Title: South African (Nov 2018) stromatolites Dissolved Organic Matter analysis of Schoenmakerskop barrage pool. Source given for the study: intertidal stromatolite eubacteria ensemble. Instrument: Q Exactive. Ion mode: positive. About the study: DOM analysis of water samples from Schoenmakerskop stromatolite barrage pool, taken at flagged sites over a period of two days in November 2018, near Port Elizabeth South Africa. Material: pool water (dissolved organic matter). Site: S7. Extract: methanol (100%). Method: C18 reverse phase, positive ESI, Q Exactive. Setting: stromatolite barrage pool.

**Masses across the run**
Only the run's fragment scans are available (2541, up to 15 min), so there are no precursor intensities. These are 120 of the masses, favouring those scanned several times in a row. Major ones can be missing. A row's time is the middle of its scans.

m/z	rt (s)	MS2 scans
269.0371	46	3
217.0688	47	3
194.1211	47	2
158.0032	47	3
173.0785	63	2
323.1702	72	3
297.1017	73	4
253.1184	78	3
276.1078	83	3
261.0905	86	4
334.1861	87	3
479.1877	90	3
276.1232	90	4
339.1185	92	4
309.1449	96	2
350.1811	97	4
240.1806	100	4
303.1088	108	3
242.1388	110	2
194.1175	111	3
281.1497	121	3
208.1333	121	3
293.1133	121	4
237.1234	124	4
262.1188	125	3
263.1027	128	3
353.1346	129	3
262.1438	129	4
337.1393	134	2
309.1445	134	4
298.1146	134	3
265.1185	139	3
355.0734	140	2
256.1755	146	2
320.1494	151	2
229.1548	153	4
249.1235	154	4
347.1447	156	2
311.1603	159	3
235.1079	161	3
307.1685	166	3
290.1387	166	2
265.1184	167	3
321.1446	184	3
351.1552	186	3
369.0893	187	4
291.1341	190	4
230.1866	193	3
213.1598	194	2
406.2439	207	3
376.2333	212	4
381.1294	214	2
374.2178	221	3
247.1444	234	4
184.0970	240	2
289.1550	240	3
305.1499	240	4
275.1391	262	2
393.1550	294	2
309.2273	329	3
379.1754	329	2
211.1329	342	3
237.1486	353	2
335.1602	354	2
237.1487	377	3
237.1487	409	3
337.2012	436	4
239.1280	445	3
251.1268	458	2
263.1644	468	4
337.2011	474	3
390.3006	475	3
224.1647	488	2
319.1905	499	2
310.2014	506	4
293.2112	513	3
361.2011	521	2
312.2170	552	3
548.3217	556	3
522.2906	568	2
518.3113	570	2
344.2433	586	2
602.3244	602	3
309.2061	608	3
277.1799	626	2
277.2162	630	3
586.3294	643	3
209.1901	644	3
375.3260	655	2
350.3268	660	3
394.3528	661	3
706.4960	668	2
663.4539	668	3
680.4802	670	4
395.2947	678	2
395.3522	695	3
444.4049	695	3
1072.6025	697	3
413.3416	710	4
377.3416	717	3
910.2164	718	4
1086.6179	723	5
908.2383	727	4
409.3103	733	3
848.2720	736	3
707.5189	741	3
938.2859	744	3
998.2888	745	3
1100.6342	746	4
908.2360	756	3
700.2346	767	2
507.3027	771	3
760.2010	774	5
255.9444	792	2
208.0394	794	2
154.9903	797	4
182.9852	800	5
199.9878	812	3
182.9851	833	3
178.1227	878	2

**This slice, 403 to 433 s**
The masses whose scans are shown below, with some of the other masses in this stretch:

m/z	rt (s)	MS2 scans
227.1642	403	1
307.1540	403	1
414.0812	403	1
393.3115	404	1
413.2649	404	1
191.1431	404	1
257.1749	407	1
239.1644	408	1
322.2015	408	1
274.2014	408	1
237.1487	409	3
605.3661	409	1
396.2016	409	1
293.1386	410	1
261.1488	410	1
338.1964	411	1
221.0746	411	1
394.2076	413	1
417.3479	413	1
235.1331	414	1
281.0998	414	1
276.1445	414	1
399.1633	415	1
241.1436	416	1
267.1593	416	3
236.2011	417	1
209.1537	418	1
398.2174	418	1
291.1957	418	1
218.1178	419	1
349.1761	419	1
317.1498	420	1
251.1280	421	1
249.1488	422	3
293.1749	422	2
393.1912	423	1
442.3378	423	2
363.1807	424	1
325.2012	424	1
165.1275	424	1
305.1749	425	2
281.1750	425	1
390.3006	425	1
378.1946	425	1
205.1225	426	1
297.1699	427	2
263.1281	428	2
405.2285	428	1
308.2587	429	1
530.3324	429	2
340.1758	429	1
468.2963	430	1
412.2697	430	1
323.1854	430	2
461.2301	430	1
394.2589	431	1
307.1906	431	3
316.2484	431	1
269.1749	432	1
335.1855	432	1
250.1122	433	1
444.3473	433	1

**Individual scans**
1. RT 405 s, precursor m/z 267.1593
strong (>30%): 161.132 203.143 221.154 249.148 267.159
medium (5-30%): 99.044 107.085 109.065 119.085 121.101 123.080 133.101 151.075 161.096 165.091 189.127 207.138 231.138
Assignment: The ion is C15H23O4+. Estimated probability 1.00.
Fragment ions: m/z 99.044 C5H7O2+ | m/z 107.085 C8H11+ | m/z 109.065 C7H9O+ | m/z 119.085 C9H11+ | m/z 151.075 C9H11O2+ | m/z 161.096 C11H13O+ | m/z 161.132 C12H17+ | m/z 165.091 C10H13O2+ | m/z 189.127 C13H17O+ (C2H6O3 lost) | m/z 203.143 C14H19O+ (CH2O2 + H2O lost) | m/z 207.138 C13H19O2+ (C2H4O2 lost) | m/z 221.154 C14H21O2+ (CH2O2 lost) | m/z 231.138 C15H19O2+ (2 H2O lost) | m/z 249.148 C15H21O3+ (H2O lost) | m/z 267.159 precursor

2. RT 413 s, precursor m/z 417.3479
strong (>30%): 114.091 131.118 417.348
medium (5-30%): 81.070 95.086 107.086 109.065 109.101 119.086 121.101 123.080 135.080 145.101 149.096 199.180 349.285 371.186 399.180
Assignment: Ion formula probably C26H45N2O2+. Estimated probability 0.67.
Fragment ions: m/z 81.070 C6H9+ | m/z 95.086 C7H11+ | m/z 107.086 C8H11+ | m/z 109.065 C7H9O+ | m/z 109.101 C8H13+ | m/z 114.091 C6H12NO+ | m/z 119.086 C9H11+ | m/z 131.118 C6H15N2O+ | m/z 149.096 C10H13O+ | m/z 199.180 C11H23N2O+ | m/z 349.285 C21H37N2O2+ (C5H8 lost) | m/z 417.348 precursor

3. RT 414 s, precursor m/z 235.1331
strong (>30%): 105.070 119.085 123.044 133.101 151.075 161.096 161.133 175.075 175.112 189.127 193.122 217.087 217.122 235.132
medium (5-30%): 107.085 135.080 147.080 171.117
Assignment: The ion is C14H19O3+. Estimated probability 1.00.
Fragment ions: m/z 105.070 C8H9+ | m/z 107.085 C8H11+ | m/z 119.085 C9H11+ | m/z 123.044 C7H7O2+ | m/z 147.080 C10H11O+ (C4H8O2 lost) | m/z 151.075 C9H11O2+ (C5H8O lost) | m/z 161.096 C11H13O+ (C3H6O2 lost) | m/z 161.133 C12H17+ (C2H2O3 lost) | m/z 171.117 C13H15+ (CH2O2 + H2O lost) | m/z 175.075 C11H11O2+ (C3H8O lost) | m/z 175.112 C12H15O+ (C2H4O2 lost) | m/z 189.127 C13H17O+ (CH2O2 lost) | m/z 193.122 C12H17O2+ (C2H2O lost) | m/z 217.122 C14H17O2+ (H2O lost) | m/z 235.132 precursor

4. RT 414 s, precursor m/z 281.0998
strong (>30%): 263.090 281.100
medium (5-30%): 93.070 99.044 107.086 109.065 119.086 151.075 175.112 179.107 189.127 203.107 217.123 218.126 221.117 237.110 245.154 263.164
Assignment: Likely formula C12H18O6 ([M+Na]+, ion C12H18NaO6+). Estimated probability 0.90.
Fragment ions: m/z 93.070 C7H9+ | m/z 99.044 C5H7O2+ | m/z 107.086 C8H11+ | m/z 109.065 C7H9O+ | m/z 119.086 C9H11+ | m/z 151.075 C9H11O2+ | m/z 179.107 C11H15O2+ | m/z 237.110 C11H18NaO4+ (CO2 lost) | m/z 263.090 C12H16NaO5+ (H2O lost) | m/z 281.100 precursor

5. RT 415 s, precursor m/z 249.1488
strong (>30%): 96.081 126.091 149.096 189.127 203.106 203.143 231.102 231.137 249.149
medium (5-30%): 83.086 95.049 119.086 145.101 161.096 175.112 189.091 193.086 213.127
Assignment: The ion is C15H21O3+. Estimated probability 1.00.
Fragment ions: m/z 83.086 C6H11+ | m/z 95.049 C6H7O+ | m/z 119.086 C9H11+ | m/z 149.096 C10H13O+ | m/z 161.096 C11H13O+ (C4H8O2 lost) | m/z 175.112 C12H15O+ (C3H6O2 lost) | m/z 189.091 C12H13O2+ (C3H8O lost) | m/z 189.127 C13H17O+ (C2H4O2 lost) | m/z 193.086 C11H13O3+ (C4H8 lost) | m/z 203.106 C13H15O2+ (C2H6O lost) | m/z 203.143 C14H19O+ (CH2O2 lost) | m/z 213.127 C15H17O+ (2 H2O lost) | m/z 231.137 C15H19O2+ (H2O lost) | m/z 249.149 precursor

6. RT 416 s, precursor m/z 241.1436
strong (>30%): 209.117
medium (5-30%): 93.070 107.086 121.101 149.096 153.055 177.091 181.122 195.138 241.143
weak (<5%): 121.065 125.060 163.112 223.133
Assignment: Likely formula C13H20O4 ([M+H]+, ion C13H21O4+). Estimated probability 0.97.
Fragment ions: m/z 93.070 C7H9+ | m/z 107.086 C8H11+ | m/z 121.065 C8H9O+ | m/z 149.096 C10H13O+ (C3H8O3 lost) | m/z 153.055 C8H9O3+ (C5H12O lost) | m/z 177.091 C11H13O2+ | m/z 181.122 C11H17O2+ (C2H4O2 lost) | m/z 195.138 C12H19O2+ (CH2O2 lost) | m/z 209.117 C12H17O3+ (CH4O lost) | m/z 241.143 precursor

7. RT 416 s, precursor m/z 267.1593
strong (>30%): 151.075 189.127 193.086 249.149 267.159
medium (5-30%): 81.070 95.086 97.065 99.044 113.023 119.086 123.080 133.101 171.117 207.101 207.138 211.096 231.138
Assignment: The ion is C15H23O4+. Estimated probability 1.00.
Fragment ions: m/z 81.070 C6H9+ | m/z 95.086 C7H11+ | m/z 97.065 C6H9O+ | m/z 99.044 C5H7O2+ | m/z 113.023 C5H5O3+ | m/z 119.086 C9H11+ | m/z 151.075 C9H11O2+ | m/z 171.117 C13H15+ | m/z 189.127 C13H17O+ (C2H6O3 lost) | m/z 193.086 C11H13O3+ (C4H10O lost) | m/z 207.101 C12H15O3+ (C3H8O lost) | m/z 207.138 C13H19O2+ (C2H4O2 lost) | m/z 211.096 C11H15O4+ (C4H8 lost) | m/z 231.138 C15H19O2+ (2 H2O lost) | m/z 249.149 C15H21O3+ (H2O lost) | m/z 267.159 precursor

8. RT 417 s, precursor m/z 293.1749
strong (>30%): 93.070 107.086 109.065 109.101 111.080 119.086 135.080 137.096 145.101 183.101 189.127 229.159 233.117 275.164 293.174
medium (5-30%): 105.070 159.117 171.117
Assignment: The ion is C17H25O4+. Estimated probability 1.00.
Fragment ions: m/z 93.070 C7H9+ | m/z 105.070 C8H9+ | m/z 107.086 C8H11+ | m/z 109.065 C7H9O+ | m/z 109.101 C8H13+ | m/z 111.080 C7H11O+ | m/z 119.086 C9H11+ | m/z 137.096 C9H13O+ | m/z 159.117 C12H15+ | m/z 171.117 C13H15+ | m/z 183.101 C10H15O3+ | m/z 189.127 C13H17O+ | m/z 229.159 C16H21O+ (CH2O2 + H2O lost) | m/z 233.117 C14H17O3+ (C3H8O lost) | m/z 275.164 C17H23O3+ (H2O lost) | m/z 293.174 precursor

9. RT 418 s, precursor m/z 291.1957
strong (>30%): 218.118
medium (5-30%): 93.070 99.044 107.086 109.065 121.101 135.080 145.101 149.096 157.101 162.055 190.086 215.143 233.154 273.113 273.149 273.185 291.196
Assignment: The ion is C18H27O3+. Much of the strong signal is not assigned to this ion.

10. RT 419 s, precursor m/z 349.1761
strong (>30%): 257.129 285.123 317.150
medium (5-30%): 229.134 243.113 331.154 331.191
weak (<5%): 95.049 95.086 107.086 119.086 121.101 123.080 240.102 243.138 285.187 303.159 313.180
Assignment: Likely formula C18H24N2O5 ([M+H]+, ion C18H25N2O5+). Estimated probability 0.90.
Fragment ions: m/z 95.049 C6H7O+ | m/z 107.086 C8H11+ | m/z 229.134 C14H17N2O+ | m/z 240.102 C15H14NO2+ | m/z 243.113 C14H15N2O2+ | m/z 257.129 C15H17N2O2+ (C3H8O3 lost) | m/z 285.123 C16H17N2O3+ | m/z 317.150 C17H21N2O4+ (CH4O lost)

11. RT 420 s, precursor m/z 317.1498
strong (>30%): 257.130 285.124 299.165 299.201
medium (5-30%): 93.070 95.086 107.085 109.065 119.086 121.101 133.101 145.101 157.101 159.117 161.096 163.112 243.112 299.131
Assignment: Precursor loses CH4O to 285.124. Fragments with one fitting formula: 163.112 C11H15O+, 159.117 C12H15+, 157.101 C12H13+, 119.086 C9H11+, 109.065 C7H9O+, 107.085 C8H11+, 95.086 C7H11+, 93.070 C7H9+.

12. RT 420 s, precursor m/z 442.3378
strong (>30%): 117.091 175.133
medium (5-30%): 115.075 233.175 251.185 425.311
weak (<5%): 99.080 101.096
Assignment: Likely PPG (7), CC(O)COC(C)COC(C)COC(C)COC(C)COC(C)COC(C)CO (C21H44O8, [M+NH4]+). Estimated probability 0.75. Class: Organooxygen compounds.
Possible structures for C21H44O8 [M+NH4]+ (probability): 75% PPG (7), CC(O)COC(C)COC(C)COC(C)COC(C)COC(C)COC(C)CO | 4% CC(O)COCC(C)OCC(C)OCC(C)OCC(C)OCC(C)OCC(C)O | 21% something else
Fragment ions: m/z 99.080 C6H11O+ | m/z 115.075 C6H11O2+ | m/z 117.091 C6H13O2+ | m/z 175.133 C9H19O3+ | m/z 233.175 C12H25O4+ | m/z 251.185 C12H27O5+ | m/z 425.311 C21H45O8+ (NH3 lost)

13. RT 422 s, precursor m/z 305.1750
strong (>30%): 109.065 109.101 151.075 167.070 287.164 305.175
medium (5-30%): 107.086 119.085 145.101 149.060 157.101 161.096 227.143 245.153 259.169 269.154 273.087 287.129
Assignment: The ion is C18H25O4+. Estimated probability 0.99.
Fragment ions: m/z 107.086 C8H11+ | m/z 109.065 C7H9O+ | m/z 109.101 C8H13+ | m/z 119.085 C9H11+ | m/z 149.060 C9H9O2+ | m/z 151.075 C9H11O2+ | m/z 157.101 C12H13+ | m/z 161.096 C11H13O+ | m/z 167.070 C9H11O3+ | m/z 227.143 C16H19O+ (C2H6O3 lost) | m/z 245.153 C16H21O2+ (C2H4O2 lost) | m/z 259.169 C17H23O2+ (CH2O2 lost) | m/z 269.154 C18H21O2+ (2 H2O lost) | m/z 287.164 C18H23O3+ (H2O lost) | m/z 305.175 precursor

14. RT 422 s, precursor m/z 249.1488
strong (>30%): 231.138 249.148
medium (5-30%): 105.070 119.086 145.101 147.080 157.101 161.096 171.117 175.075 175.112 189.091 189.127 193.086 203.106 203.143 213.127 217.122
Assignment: The ion is C15H21O3+. Estimated probability 1.00.
Fragment ions: m/z 105.070 C8H9+ | m/z 119.086 C9H11+ | m/z 147.080 C10H11O+ | m/z 157.101 C12H13+ (C3H8O3 lost) | m/z 161.096 C11H13O+ (C4H8O2 lost) | m/z 171.117 C13H15+ (C2H6O3 lost) | m/z 175.075 C11H11O2+ (C4H10O lost) | m/z 175.112 C12H15O+ (C3H6O2 lost) | m/z 189.091 C12H13O2+ (C3H8O lost) | m/z 189.127 C13H17O+ (C2H4O2 lost) | m/z 193.086 C11H13O3+ (C4H8 lost) | m/z 203.106 C13H15O2+ (C2H6O lost) | m/z 203.143 C14H19O+ (CH2O2 lost) | m/z 213.127 C15H17O+ (2 H2O lost) | m/z 217.122 C14H17O2+ (CH4O lost) | m/z 231.138 C15H19O2+ (H2O lost) | m/z 249.148 precursor

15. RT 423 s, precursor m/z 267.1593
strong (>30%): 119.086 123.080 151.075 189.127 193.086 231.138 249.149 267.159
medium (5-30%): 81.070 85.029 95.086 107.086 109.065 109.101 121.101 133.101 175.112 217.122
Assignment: The ion is C15H23O4+. Estimated probability 1.00.
Fragment ions: m/z 81.070 C6H9+ | m/z 85.029 C4H5O2+ | m/z 95.086 C7H11+ | m/z 107.086 C8H11+ | m/z 109.065 C7H9O+ | m/z 109.101 C8H13+ | m/z 119.086 C9H11+ | m/z 151.075 C9H11O2+ | m/z 175.112 C12H15O+ (C3H8O3 lost) | m/z 189.127 C13H17O+ (C2H6O3 lost) | m/z 193.086 C11H13O3+ (C4H10O lost) | m/z 217.122 C14H17O2+ | m/z 231.138 C15H19O2+ (2 H2O lost) | m/z 249.149 C15H21O3+ (H2O lost) | m/z 267.159 precursor

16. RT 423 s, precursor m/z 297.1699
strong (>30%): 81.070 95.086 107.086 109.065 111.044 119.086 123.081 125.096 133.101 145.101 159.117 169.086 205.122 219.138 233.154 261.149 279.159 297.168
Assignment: The ion is C16H25O5+. Estimated probability 1.00.
Fragment ions: m/z 81.070 C6H9+ | m/z 95.086 C7H11+ | m/z 107.086 C8H11+ | m/z 109.065 C7H9O+ | m/z 111.044 C6H7O2+ | m/z 119.086 C9H11+ | m/z 125.096 C8H13O+ | m/z 159.117 C12H15+ | m/z 169.086 C9H13O3+ | m/z 205.122 C13H17O2+ (C3H8O3 lost) | m/z 219.138 C14H19O2+ (C2H6O3 lost) | m/z 233.154 C15H21O2+ (CH2O2 + H2O lost) | m/z 261.149 C16H21O3+ (2 H2O lost) | m/z 279.159 C16H23O4+ (H2O lost) | m/z 297.168 precursor

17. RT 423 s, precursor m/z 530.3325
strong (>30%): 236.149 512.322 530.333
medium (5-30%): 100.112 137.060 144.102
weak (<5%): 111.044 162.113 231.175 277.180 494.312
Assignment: Ion formula probably C27H48NO9+. Estimated probability 0.69.
Fragment ions: m/z 100.112 C6H14N+ | m/z 111.044 C6H7O2+ | m/z 137.060 C8H9O2+ | m/z 144.102 C7H14NO2+ | m/z 162.113 C7H16NO3+ | m/z 236.149 C10H22NO5+ | m/z 277.180 C17H25O3+ | m/z 494.312 C27H44NO7+ (2 H2O lost) | m/z 512.322 C27H46NO8+ (H2O lost) | m/z 530.333 precursor

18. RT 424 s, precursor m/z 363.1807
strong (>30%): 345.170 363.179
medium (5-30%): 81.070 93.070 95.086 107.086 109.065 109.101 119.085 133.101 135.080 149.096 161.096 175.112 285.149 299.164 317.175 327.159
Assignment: Likely formula C20H26O6 ([M+H]+, ion C20H27O6+). Estimated probability 0.83.
Fragment ions: m/z 81.070 C6H9+ | m/z 93.070 C7H9+ | m/z 95.086 C7H11+ | m/z 107.086 C8H11+ | m/z 109.065 C7H9O+ | m/z 109.101 C8H13+ | m/z 119.085 C9H11+ | m/z 149.096 C10H13O+ | m/z 161.096 C11H13O+ | m/z 175.112 C12H15O+ | m/z 285.149 C18H21O3+ (C2H6O3 lost) | m/z 299.164 C19H23O3+ (CH2O2 + H2O lost) | m/z 317.175 C19H25O4+ (CH2O2 lost) | m/z 327.159 C20H23O4+ (2 H2O lost) | m/z 345.170 C20H25O5+ (H2O lost) | m/z 363.179 precursor

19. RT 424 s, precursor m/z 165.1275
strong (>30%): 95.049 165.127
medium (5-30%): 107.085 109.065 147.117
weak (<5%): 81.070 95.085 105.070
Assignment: The ion is C11H17O+. Estimated probability 1.00.
Fragment ions: m/z 95.049 C6H7O+ (C5H10 lost) | m/z 105.070 C8H9+ (C3H8O lost) | m/z 107.085 C8H11+ (C3H6O lost) | m/z 109.065 C7H9O+ (C4H8 lost) | m/z 147.117 C11H15+ (H2O lost) | m/z 165.127 precursor

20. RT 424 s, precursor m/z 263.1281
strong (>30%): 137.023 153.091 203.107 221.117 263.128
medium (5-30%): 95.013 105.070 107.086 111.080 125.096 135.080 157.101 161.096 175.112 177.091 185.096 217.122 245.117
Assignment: The ion is C15H19O4+. Estimated probability 1.00.
Fragment ions: m/z 95.013 C5H3O2+ | m/z 105.070 C8H9+ | m/z 107.086 C8H11+ | m/z 111.080 C7H11O+ | m/z 125.096 C8H13O+ | m/z 137.023 C7H5O3+ | m/z 153.091 C9H13O2+ | m/z 157.101 C12H13+ | m/z 161.096 C11H13O+ | m/z 175.112 C12H15O+ (C3H4O3 lost) | m/z 177.091 C11H13O2+ (C4H6O2 lost) | m/z 185.096 C13H13O+ (C2H6O3 lost) | m/z 203.107 C13H15O2+ (C2H4O2 lost) | m/z 217.122 C14H17O2+ (CH2O2 lost) | m/z 221.117 C13H17O3+ (C2H2O lost) | m/z 245.117 C15H17O3+ (H2O lost) | m/z 263.128 precursor

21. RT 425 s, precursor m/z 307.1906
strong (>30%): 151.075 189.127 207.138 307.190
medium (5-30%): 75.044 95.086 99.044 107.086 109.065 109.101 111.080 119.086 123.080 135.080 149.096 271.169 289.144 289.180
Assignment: The ion is C18H27O4+. Estimated probability 1.00.
Fragment ions: m/z 75.044 C3H7O2+ | m/z 95.086 C7H11+ | m/z 99.044 C5H7O2+ | m/z 107.086 C8H11+ | m/z 109.065 C7H9O+ | m/z 109.101 C8H13+ | m/z 111.080 C7H11O+ | m/z 119.086 C9H11+ | m/z 149.096 C10H13O+ | m/z 151.075 C9H11O2+ | m/z 189.127 C13H17O+ | m/z 207.138 C13H19O2+ | m/z 271.169 C18H23O2+ (2 H2O lost) | m/z 289.180 C18H25O3+ (H2O lost) | m/z 307.190 precursor

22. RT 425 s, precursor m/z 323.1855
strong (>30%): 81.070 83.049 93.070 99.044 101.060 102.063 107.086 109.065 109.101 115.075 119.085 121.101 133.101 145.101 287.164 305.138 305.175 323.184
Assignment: The ion is C18H27O5+. Estimated probability 0.98.
Fragment ions: m/z 81.070 C6H9+ | m/z 83.049 C5H7O+ | m/z 93.070 C7H9+ | m/z 99.044 C5H7O2+ | m/z 101.060 C5H9O2+ | m/z 107.086 C8H11+ | m/z 109.065 C7H9O+ | m/z 109.101 C8H13+ | m/z 115.075 C6H11O2+ | m/z 119.085 C9H11+ | m/z 287.164 C18H23O3+ (2 H2O lost) | m/z 305.175 C18H25O4+ (H2O lost) | m/z 323.184 precursor

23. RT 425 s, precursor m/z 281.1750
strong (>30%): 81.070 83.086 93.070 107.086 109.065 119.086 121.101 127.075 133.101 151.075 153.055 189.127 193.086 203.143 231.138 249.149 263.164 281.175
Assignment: The ion is C16H25O4+. Estimated probability 1.00.
Fragment ions: m/z 81.070 C6H9+ | m/z 83.086 C6H11+ | m/z 93.070 C7H9+ | m/z 107.086 C8H11+ | m/z 109.065 C7H9O+ | m/z 119.086 C9H11+ | m/z 127.075 C7H11O2+ | m/z 151.075 C9H11O2+ | m/z 153.055 C8H9O3+ | m/z 189.127 C13H17O+ (C3H8O3 lost) | m/z 193.086 C11H13O3+ (C5H12O lost) | m/z 203.143 C14H19O+ (C2H6O3 lost) | m/z 231.138 C15H19O2+ | m/z 249.149 C15H21O3+ (CH4O lost) | m/z 263.164 C16H23O3+ (H2O lost) | m/z 281.175 precursor

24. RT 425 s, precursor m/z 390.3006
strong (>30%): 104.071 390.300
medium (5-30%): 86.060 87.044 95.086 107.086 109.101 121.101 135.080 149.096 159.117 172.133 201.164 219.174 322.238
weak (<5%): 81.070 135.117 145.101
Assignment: Likely formula C24H39NO3 ([M+H]+, ion C24H40NO3+). Estimated probability 0.74.
Fragment ions: m/z 81.070 C6H9+ | m/z 86.060 C4H8NO+ | m/z 87.044 C4H7O2+ | m/z 95.086 C7H11+ | m/z 104.071 C4H10NO2+ | m/z 107.086 C8H11+ | m/z 109.101 C8H13+ | m/z 135.117 C10H15+ | m/z 149.096 C10H13O+ | m/z 159.117 C12H15+ | m/z 172.133 C9H18NO2+ | m/z 201.164 C15H21+ | m/z 219.174 C15H23O+ | m/z 322.238 C19H32NO3+ (C5H8 lost) | m/z 390.300 precursor

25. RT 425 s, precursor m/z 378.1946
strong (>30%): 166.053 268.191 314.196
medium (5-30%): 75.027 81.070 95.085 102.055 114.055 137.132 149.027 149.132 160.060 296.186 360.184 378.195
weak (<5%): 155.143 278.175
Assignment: Likely formula C17H31NO6S ([M+H]+, ion C17H32NO6S+). Estimated probability 0.92. Class: Carboxylic acids and derivatives.
Fragment ions: m/z 75.027 C3H7S+ | m/z 81.070 C6H9+ | m/z 95.085 C7H11+ | m/z 102.055 C4H8NO2+ | m/z 114.055 C5H8NO2+ | m/z 137.132 C10H17+ | m/z 149.027 C5H9O3S+ | m/z 149.132 C11H17+ | m/z 155.143 C10H19O+ | m/z 160.060 C6H10NO4+ | m/z 166.053 C5H12NO3S+ | m/z 268.191 C15H26NO3+ | m/z 278.175 C16H24NO3+ | m/z 296.186 C16H26NO4+ | m/z 314.196 C16H28NO5+ (CH4OS lost) | m/z 360.184 C17H30NO5S+ (H2O lost) | m/z 378.195 precursor

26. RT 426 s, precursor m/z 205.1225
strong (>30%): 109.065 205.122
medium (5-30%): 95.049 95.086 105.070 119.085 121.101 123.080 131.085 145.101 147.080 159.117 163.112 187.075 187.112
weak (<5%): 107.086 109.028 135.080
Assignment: The ion is C13H17O2+. Estimated probability 1.00.
Fragment ions: m/z 95.049 C6H7O+ | m/z 95.086 C7H11+ | m/z 105.070 C8H9+ | m/z 107.086 C8H11+ (C5H6O2 lost) | m/z 109.028 C6H5O2+ (C7H12 lost) | m/z 109.065 C7H9O+ (C6H8O lost) | m/z 119.085 C9H11+ (C4H6O2 lost) | m/z 131.085 C10H11+ (C3H6O2 lost) | m/z 147.080 C10H11O+ (C3H6O lost) | m/z 159.117 C12H15+ (CH2O2 lost) | m/z 163.112 C11H15O+ (C2H2O lost) | m/z 187.112 C13H15O+ (H2O lost) | m/z 205.122 precursor

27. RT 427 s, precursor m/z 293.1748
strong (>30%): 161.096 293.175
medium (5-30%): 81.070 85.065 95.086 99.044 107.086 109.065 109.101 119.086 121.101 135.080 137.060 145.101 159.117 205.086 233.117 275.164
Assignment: Likely formula C17H24O4 ([M+H]+, ion C17H25O4+). Estimated probability 0.81.
Fragment ions: m/z 81.070 C6H9+ | m/z 85.065 C5H9O+ | m/z 95.086 C7H11+ | m/z 99.044 C5H7O2+ | m/z 107.086 C8H11+ | m/z 109.065 C7H9O+ | m/z 109.101 C8H13+ | m/z 119.086 C9H11+ | m/z 137.060 C8H9O2+ | m/z 159.117 C12H15+ | m/z 161.096 C11H13O+ | m/z 205.086 C12H13O3+ (C5H12O lost) | m/z 233.117 C14H17O3+ (C3H8O lost) | m/z 275.164 C17H23O3+ (H2O lost) | m/z 293.175 precursor

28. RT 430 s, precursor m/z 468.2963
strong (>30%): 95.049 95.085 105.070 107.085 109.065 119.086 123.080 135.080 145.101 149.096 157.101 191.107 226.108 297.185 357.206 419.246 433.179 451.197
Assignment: Ion formula probably C25H42NO7+. Estimated probability 0.77.
Fragment ions: m/z 95.049 C6H7O+ | m/z 95.085 C7H11+ | m/z 105.070 C8H9+ | m/z 107.085 C8H11+ | m/z 109.065 C7H9O+ | m/z 119.086 C9H11+ | m/z 149.096 C10H13O+ | m/z 157.101 C12H13+ | m/z 191.107 C12H15O2+ | m/z 226.108 C11H16NO4+ | m/z 357.206 C22H29O4+

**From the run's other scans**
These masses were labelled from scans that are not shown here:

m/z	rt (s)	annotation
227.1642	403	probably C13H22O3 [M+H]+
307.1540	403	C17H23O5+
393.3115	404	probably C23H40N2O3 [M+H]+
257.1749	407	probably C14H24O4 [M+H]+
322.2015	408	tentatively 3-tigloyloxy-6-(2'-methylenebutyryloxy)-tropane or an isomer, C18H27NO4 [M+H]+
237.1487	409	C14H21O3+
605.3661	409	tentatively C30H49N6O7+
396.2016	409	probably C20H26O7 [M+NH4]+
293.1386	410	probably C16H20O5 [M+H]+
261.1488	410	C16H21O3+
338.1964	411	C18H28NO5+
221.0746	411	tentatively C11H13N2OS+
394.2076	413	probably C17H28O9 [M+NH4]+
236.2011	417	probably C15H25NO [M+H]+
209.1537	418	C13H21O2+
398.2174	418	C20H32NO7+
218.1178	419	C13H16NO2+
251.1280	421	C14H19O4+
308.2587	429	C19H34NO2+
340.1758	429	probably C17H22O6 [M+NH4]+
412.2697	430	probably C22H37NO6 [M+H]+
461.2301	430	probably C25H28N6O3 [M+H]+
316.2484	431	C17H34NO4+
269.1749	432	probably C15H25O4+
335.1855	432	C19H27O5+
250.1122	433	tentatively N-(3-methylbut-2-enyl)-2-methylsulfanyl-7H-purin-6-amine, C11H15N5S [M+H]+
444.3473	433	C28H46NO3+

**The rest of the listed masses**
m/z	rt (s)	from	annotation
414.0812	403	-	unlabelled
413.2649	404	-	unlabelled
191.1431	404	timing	probably [M+H-2H2O]+ of the molecule that gives 227.1642 (C13H22O3)
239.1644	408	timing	probably [M+H-H2O]+ of the molecule that gives 257.1749 (C14H24O4)
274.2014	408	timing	probably [M+NH4]+ of the molecule that gives 257.1749 (C14H24O4)
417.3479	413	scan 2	tentatively C26H45N2O2+
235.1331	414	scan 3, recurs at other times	C14H19O3+ (perhaps background, or a peak's tail)
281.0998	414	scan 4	probably C12H18O6 [M+Na]+
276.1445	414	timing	probably [M+NH4]+ of the molecule that gives 281.0998 (C12H18O6)
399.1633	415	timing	probably [M+Na]+ of the molecule that gives 394.2076 (C17H28O9)
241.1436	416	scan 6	probably C13H20O4 [M+H]+
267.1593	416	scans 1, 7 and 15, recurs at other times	C15H23O4+ (perhaps background, or a peak's tail)
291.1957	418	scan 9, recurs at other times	probably C18H27O3+ (the spectrum may be mixed) (perhaps background, or a peak's tail)
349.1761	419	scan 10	probably C18H24N2O5 [M+H]+
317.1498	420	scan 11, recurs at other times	unlabelled (perhaps background, or a peak's tail)
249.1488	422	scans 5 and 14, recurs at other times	C15H21O3+ (perhaps background, or a peak's tail)
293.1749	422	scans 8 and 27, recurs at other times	probably C17H24O4 [M+H]+ (perhaps background, or a peak's tail)
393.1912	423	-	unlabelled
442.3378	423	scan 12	likely PPG (7), C21H44O8 [M+NH4]+, usually a lab contaminant
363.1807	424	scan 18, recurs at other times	probably C20H26O6 [M+H]+ (perhaps background, or a peak's tail)
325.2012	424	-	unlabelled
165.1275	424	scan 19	C11H17O+
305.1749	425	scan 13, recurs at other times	C18H25O4+ (perhaps background, or a peak's tail)
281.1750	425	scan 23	C16H25O4+
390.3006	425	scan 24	probably C24H39NO3 [M+H]+
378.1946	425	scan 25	probably C17H31NO6S [M+H]+
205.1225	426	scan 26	C13H17O2+
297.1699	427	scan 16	C16H25O5+
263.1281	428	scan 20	C15H19O4+
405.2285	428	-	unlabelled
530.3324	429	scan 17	tentatively C27H48NO9+
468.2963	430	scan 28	tentatively C25H42NO7+
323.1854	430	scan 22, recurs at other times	C18H27O5+ (perhaps background, or a peak's tail)
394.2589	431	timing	probably [M+H-H2O]+ of the molecule that gives 412.2697 (C22H37NO6)
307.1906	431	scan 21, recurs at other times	C18H27O4+ (perhaps background, or a peak's tail)

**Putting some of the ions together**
- At 403 s, 2 masses probably come from one molecule, C13H22O3: 227.1642 [M+H]+ and 191.1431 [M+H-2H2O]+.
- At 407 s, 3 masses probably come from one molecule, C14H24O4: 257.1749 [M+H]+, 274.2014 [M+NH4]+ and 239.1644 [M+H-H2O]+.
- At 413 s, 2 masses probably come from one molecule, C17H28O9: 394.2076 [M+NH4]+ and 399.1633 [M+Na]+.
- At 414 s, 2 masses probably come from one molecule, C12H18O6: 281.0998 [M+Na]+ and 276.1445 [M+NH4]+.
- At 430 s, 2 masses probably come from one molecule, C22H37NO6: 412.2697 [M+H]+ and 394.2589 [M+H-H2O]+.